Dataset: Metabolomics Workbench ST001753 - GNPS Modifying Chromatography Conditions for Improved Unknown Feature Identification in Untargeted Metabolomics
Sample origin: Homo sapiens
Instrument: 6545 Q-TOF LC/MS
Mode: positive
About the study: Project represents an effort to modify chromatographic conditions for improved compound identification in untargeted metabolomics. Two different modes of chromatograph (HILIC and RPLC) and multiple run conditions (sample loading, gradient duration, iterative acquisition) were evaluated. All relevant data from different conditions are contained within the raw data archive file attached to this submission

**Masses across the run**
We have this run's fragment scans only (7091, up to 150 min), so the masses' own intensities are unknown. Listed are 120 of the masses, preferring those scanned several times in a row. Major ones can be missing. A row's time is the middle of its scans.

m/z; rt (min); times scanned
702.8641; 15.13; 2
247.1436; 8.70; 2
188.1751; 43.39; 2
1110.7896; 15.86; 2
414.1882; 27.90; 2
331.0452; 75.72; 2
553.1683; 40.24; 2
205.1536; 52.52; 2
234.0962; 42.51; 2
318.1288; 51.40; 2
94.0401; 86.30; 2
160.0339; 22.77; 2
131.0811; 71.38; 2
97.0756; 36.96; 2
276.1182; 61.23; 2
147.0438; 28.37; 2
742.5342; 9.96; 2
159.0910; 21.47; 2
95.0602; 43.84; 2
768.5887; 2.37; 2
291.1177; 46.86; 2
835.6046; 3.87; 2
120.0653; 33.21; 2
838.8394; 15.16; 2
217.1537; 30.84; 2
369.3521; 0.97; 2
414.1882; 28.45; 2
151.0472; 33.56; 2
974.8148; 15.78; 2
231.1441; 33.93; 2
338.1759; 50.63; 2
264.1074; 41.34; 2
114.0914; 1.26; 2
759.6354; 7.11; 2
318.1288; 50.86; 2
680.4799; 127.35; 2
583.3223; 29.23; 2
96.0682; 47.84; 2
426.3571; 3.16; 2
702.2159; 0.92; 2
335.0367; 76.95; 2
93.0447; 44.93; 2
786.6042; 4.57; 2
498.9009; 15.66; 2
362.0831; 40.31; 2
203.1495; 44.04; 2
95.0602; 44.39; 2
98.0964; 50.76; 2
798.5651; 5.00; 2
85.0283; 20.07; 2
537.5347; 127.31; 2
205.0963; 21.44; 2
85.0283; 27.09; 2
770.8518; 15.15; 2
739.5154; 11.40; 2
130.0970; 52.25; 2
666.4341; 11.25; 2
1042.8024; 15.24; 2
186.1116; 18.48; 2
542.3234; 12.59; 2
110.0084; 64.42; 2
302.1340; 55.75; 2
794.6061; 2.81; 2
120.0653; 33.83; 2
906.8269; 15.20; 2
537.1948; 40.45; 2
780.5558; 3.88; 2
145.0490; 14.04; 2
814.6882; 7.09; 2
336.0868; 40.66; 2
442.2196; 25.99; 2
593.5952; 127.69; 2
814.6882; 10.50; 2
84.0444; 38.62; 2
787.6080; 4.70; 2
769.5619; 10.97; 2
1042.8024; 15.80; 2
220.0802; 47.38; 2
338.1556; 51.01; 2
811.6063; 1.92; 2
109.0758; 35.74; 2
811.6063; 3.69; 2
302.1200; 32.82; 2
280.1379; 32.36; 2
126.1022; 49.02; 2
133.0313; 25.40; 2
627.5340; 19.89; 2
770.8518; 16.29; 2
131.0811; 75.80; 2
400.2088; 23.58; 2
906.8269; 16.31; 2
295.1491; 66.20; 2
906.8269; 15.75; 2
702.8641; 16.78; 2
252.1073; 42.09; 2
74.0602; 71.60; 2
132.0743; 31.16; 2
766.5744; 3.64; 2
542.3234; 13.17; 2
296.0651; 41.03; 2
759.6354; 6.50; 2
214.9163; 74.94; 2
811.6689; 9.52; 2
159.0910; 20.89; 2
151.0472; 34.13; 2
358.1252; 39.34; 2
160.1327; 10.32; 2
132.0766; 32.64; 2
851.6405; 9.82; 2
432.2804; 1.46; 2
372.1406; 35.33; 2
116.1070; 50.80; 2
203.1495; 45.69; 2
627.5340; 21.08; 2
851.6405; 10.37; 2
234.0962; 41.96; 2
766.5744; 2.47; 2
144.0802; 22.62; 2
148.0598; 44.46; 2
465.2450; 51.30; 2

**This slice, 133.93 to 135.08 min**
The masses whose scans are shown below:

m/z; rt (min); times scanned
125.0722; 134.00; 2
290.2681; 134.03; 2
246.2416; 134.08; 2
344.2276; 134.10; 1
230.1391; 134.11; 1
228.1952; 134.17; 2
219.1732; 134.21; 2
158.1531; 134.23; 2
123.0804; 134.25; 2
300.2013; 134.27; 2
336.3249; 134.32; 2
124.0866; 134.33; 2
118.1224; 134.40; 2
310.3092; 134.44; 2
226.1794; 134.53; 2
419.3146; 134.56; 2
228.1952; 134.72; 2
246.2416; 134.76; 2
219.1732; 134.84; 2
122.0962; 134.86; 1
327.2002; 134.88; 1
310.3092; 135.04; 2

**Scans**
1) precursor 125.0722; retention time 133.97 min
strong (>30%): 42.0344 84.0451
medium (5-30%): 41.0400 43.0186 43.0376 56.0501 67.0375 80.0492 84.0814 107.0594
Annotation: The ion is C6H9N2O+. (p = 0.91)

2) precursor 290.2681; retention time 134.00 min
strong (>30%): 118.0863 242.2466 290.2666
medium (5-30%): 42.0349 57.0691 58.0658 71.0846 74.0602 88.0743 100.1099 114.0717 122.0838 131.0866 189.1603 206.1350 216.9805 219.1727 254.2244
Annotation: Tentative composition C16H36NO3+. (p = 0.86)

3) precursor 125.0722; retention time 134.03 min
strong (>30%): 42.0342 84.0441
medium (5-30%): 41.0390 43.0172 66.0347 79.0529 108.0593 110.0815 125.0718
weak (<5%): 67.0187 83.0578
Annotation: The ion is C6H9N2O+. (p = 0.91)

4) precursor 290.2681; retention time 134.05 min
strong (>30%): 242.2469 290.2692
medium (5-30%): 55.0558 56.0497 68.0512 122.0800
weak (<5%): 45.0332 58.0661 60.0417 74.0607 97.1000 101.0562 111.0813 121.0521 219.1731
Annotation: The ion is C16H36NO3+. (p = 0.92) Likely class: Organonitrogen compounds.

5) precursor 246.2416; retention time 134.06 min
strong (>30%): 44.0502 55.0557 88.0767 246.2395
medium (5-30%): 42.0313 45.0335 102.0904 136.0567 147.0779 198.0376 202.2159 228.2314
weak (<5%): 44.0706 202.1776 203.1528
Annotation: Precursor loses H2O to 228.2314. Small ions: 45.0335 C2H5O+, 44.0502 C2H6N+. No formula scored well. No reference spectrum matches.

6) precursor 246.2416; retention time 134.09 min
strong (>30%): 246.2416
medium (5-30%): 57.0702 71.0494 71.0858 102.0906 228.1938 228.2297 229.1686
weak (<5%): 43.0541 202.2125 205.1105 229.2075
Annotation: The ion is C14H32NO2+. (p = 0.94)

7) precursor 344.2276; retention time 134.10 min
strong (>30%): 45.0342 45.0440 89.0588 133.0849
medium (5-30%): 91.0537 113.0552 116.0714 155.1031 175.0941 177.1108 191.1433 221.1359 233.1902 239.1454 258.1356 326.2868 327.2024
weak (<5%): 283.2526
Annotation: Best structure, with high confidence: heptaethylene glycol, OCCOCCOCCOCCOCCOCCOCCO (C14H30O8, [M+NH4]+). (p = 0.94). Likely class: Organooxygen compounds.
Chance of each structure for C14H30O8 [M+NH4]+: heptaethylene glycol, OCCOCCOCCOCCOCCOCCOCCO, p=0.94 | not listed, p=0.06

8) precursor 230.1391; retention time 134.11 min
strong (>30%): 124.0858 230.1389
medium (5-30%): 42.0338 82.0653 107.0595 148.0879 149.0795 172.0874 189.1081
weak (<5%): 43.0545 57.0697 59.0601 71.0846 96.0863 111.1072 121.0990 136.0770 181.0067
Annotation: The ion is C12H16N5+. (p = 0.94) Likely class: Diazines.

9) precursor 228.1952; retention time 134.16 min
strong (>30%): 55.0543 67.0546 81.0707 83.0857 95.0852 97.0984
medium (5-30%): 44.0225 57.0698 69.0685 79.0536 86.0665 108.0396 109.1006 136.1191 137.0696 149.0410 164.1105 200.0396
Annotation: The ion is C13H26NO2+. (p = 1.00)

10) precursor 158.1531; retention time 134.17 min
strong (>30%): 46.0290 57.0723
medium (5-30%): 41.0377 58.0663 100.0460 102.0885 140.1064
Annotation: Tentative composition C9H20NO+. This spectrum alone may not be enough to confirm it. (p = 0.80)

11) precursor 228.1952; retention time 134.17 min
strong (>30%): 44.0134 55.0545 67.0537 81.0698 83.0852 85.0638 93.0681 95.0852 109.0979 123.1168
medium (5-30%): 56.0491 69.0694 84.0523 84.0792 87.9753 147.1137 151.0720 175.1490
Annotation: The ion is C13H26NO2+. (p = 1.00)

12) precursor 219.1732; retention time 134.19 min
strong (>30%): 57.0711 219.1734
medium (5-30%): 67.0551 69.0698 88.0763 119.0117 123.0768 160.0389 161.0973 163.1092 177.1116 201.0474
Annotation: Tentative composition C15H23O+. (p = 0.79)

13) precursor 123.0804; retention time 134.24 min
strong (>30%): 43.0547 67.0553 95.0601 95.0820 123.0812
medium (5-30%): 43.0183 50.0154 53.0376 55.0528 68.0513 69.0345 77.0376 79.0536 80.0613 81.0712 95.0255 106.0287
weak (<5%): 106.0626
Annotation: Precursor loses C2H6O to 77.0376. Tentative composition C8H11O+. (p = 0.88).
Chance of each structure for C8H10O [M+H]+: 1-methylbicyclo[3.2.0]hept-3-en-6-one, CC12CC=CC1C(=O)C2, p=0.14 | 3,4-dimethylcyclopenta-1,3-diene-1-carbaldehyde, CC1=C(C)CC(C=O)=C1, p=0.12 | 7-methylbicyclo[3.2.0]hept-4-en-6-one, CC1C(=O)C2=CCCC21, p=0.05 | 4-methyl-3,4-dihydro-2H-cyclopenta[b]furan, CC1C=CC2=C1CCO2, p=0.03 | not listed, p=0.66

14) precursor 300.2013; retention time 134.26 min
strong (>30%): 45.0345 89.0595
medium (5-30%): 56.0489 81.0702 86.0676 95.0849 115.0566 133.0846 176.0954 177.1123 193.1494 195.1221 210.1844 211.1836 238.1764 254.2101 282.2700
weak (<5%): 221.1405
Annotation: [M+NH4]+ of C12H26O7, probably Hexaethylene glycol, OCCOCCOCCOCCOCCOCCO. (p = 0.86).
Chance of each structure for C12H26O7 [M+NH4]+: Hexaethylene glycol, OCCOCCOCCOCCOCCOCCO, p=0.86 | not listed, p=0.14

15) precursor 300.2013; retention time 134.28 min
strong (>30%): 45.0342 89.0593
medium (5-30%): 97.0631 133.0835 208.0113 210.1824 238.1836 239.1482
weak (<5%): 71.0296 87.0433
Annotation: [M+NH4]+ of C12H26O7, probably Hexaethylene glycol, OCCOCCOCCOCCOCCOCCO. (p = 0.87).
Chance of each structure for C12H26O7 [M+NH4]+: Hexaethylene glycol, OCCOCCOCCOCCOCCOCCO, p=0.87 | not listed, p=0.13

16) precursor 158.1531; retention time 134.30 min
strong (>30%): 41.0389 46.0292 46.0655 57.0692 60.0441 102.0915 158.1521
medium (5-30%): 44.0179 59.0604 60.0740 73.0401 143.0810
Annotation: Precursor loses C4H8 to 102.0915. Small ions: 60.0441 C2H6NO+, 57.0692 C4H9+, 46.0655 C2H8N+, 41.0389 C3H5+. Formula candidates: C9H20NO+ 0.73. Top candidate: [M+H]+ of C9H19NO. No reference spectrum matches.

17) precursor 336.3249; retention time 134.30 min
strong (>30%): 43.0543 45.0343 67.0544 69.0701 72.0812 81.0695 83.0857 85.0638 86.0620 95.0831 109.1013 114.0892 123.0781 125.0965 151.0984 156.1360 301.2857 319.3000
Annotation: Precursor loses NH3 to 319.3000. Tentatively the lipid FA 22:2 amide (C22H41NO, [M+H]+). (p = 0.58)

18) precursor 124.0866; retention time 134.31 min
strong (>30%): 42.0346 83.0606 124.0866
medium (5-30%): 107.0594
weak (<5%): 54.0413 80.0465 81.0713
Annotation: The ion is C6H10N3+. (p = 1.00)

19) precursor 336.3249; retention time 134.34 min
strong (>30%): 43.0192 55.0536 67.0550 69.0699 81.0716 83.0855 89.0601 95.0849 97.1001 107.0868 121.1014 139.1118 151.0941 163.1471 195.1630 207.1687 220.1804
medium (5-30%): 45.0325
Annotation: Tentative composition C22H42NO+. (p = 0.83)

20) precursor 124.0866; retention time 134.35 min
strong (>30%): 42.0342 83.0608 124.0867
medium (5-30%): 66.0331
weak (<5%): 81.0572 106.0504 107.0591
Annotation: The ion is C6H10N3+. (p = 1.00)

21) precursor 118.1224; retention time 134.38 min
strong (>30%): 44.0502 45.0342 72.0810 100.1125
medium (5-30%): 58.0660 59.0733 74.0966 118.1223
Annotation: C6H15NO, seen as [M+H]+. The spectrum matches N,N-Diethylethanolamine, CCN(CC)CCO (MSI level 2). (Organic nitrogen compounds > Organonitrogen compounds)

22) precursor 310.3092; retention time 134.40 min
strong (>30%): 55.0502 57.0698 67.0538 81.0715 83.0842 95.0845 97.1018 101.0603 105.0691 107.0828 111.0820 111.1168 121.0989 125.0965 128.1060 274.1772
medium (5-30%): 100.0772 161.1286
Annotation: Ion C20H40NO+, likely [M+H]+ of C20H39NO; structure open. (p = 0.84)

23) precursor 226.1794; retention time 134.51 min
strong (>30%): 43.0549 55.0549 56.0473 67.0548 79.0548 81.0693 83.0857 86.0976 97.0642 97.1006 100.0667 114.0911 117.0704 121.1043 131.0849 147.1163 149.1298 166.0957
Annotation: Ion C13H24NO2+, likely [M+H]+ of C13H23NO2; structure open. (p = 0.84)

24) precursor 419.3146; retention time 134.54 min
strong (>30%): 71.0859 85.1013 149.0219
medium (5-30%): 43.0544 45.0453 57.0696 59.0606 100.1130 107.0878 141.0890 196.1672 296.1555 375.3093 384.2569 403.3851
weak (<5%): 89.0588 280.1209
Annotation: Small ions: 100.1130 C6H14N+, 85.1013 C6H13+, 71.0859 C5H11+, 59.0606 C2H7N2+, 57.0696 C4H9+. No formula scored well. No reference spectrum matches.

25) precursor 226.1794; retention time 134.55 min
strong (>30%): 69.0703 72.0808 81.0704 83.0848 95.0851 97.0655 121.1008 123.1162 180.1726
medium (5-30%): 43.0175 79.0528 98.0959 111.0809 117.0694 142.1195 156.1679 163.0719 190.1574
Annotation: Precursor loses 2 H2O to 190.1574. Ion C13H24NO2+, likely [M+H]+ of C13H23NO2; structure open. (p = 0.84).
Chance of each structure for C13H23NO2 [M+H]+: O=C1CCCCCCCCCCCNC1=O (in silico), p=0.11 | 12-cyanododecanoic acid, N#CCCCCCCCCCCCC(=O)O, p=0.08 | not listed, p=0.81

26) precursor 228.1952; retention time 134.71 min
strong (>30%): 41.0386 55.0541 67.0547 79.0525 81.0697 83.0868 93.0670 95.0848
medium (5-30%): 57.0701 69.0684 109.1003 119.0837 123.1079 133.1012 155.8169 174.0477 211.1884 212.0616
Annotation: The ion is C13H26NO2+. (p = 1.00)

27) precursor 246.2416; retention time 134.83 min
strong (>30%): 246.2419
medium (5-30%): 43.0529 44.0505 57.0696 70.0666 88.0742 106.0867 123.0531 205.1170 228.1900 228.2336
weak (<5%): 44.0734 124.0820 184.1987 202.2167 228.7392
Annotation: Ion C14H32NO2+, likely [M+H]+ of C14H31NO2; structure open.

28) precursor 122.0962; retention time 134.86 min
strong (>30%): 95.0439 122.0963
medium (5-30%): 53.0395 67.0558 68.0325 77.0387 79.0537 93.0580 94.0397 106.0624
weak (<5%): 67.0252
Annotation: Precursor loses C2H7N to 77.0387. Ion C8H12N+, likely [M+H]+ of C8H11N; structure open.

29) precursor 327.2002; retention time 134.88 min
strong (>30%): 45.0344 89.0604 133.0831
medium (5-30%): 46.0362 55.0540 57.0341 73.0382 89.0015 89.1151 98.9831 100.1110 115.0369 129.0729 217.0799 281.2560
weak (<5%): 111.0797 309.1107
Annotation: [M+H]+ of C14H30O8; best candidate, uncertain: heptaethylene glycol, OCCOCCOCCOCCOCCOCCOCCO. This ion alone may not settle the call. (p = 0.56)

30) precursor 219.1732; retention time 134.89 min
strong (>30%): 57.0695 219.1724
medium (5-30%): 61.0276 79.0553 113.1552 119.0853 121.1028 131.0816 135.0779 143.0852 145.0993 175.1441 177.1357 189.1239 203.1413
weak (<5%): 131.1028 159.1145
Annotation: Tentative composition C15H23O+.

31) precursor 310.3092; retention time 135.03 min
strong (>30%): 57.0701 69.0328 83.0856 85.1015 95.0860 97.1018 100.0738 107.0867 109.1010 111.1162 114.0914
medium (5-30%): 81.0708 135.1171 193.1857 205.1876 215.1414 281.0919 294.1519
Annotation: Ion C20H40NO+, likely [M+H]+ of C20H39NO; structure open. (p = 0.84)

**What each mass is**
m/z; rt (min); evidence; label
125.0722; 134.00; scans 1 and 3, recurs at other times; C6H9N2O+ (perhaps background, or a peak's tail)
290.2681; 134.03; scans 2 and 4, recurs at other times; tentatively C16H36NO3+ (perhaps background, or a peak's tail)
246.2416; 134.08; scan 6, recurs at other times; C14H32NO2+ (perhaps background, or a peak's tail)
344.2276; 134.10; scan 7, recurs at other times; heptaethylene glycol, C14H30O8 [M+NH4]+, usually a lab contaminant (perhaps background, or a peak's tail)
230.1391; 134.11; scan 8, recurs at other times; C12H16N5+ (perhaps background, or a peak's tail)
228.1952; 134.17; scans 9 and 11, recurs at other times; C13H26NO2+ (perhaps background, or a peak's tail)
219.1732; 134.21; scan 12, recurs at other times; tentatively C15H23O+ (perhaps background, or a peak's tail)
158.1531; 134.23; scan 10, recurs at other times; tentatively C9H20NO+ (perhaps background, or a peak's tail)
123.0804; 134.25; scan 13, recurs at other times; tentatively C8H11O+ (perhaps background, or a peak's tail)
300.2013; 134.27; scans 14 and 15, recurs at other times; likely Hexaethylene glycol, C12H26O7 [M+NH4]+, usually a lab contaminant (perhaps background, or a peak's tail)
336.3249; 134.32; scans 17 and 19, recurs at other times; tentatively FA 22:2 amide, C22H41NO [M+H]+, usually a lab contaminant (perhaps background, or a peak's tail)
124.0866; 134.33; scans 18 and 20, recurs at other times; C6H10N3+ (perhaps background, or a peak's tail)
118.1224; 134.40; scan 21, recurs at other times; putatively N,N-Diethylethanolamine, C6H15NO [M+H]+, usually a lab contaminant (perhaps background, or a peak's tail)
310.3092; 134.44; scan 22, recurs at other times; probably C20H39NO [M+H]+ (perhaps background, or a peak's tail)
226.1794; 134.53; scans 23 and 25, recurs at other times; probably C13H23NO2 [M+H]+ (perhaps background, or a peak's tail)
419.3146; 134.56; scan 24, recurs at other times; no label (perhaps background, or a peak's tail)
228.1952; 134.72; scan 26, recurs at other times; C13H26NO2+ (perhaps background, or a peak's tail)
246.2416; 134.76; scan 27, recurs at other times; probably C14H31NO2 [M+H]+ (perhaps background, or a peak's tail)
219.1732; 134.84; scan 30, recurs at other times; tentatively C15H23O+ (perhaps background, or a peak's tail)
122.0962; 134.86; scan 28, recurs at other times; probably C8H11N [M+H]+ (perhaps background, or a peak's tail)
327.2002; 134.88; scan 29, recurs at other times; tentatively heptaethylene glycol, C14H30O8 [M+H]+, usually a lab contaminant (perhaps background, or a peak's tail)
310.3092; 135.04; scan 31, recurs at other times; probably C20H39NO [M+H]+ (perhaps background, or a peak's tail)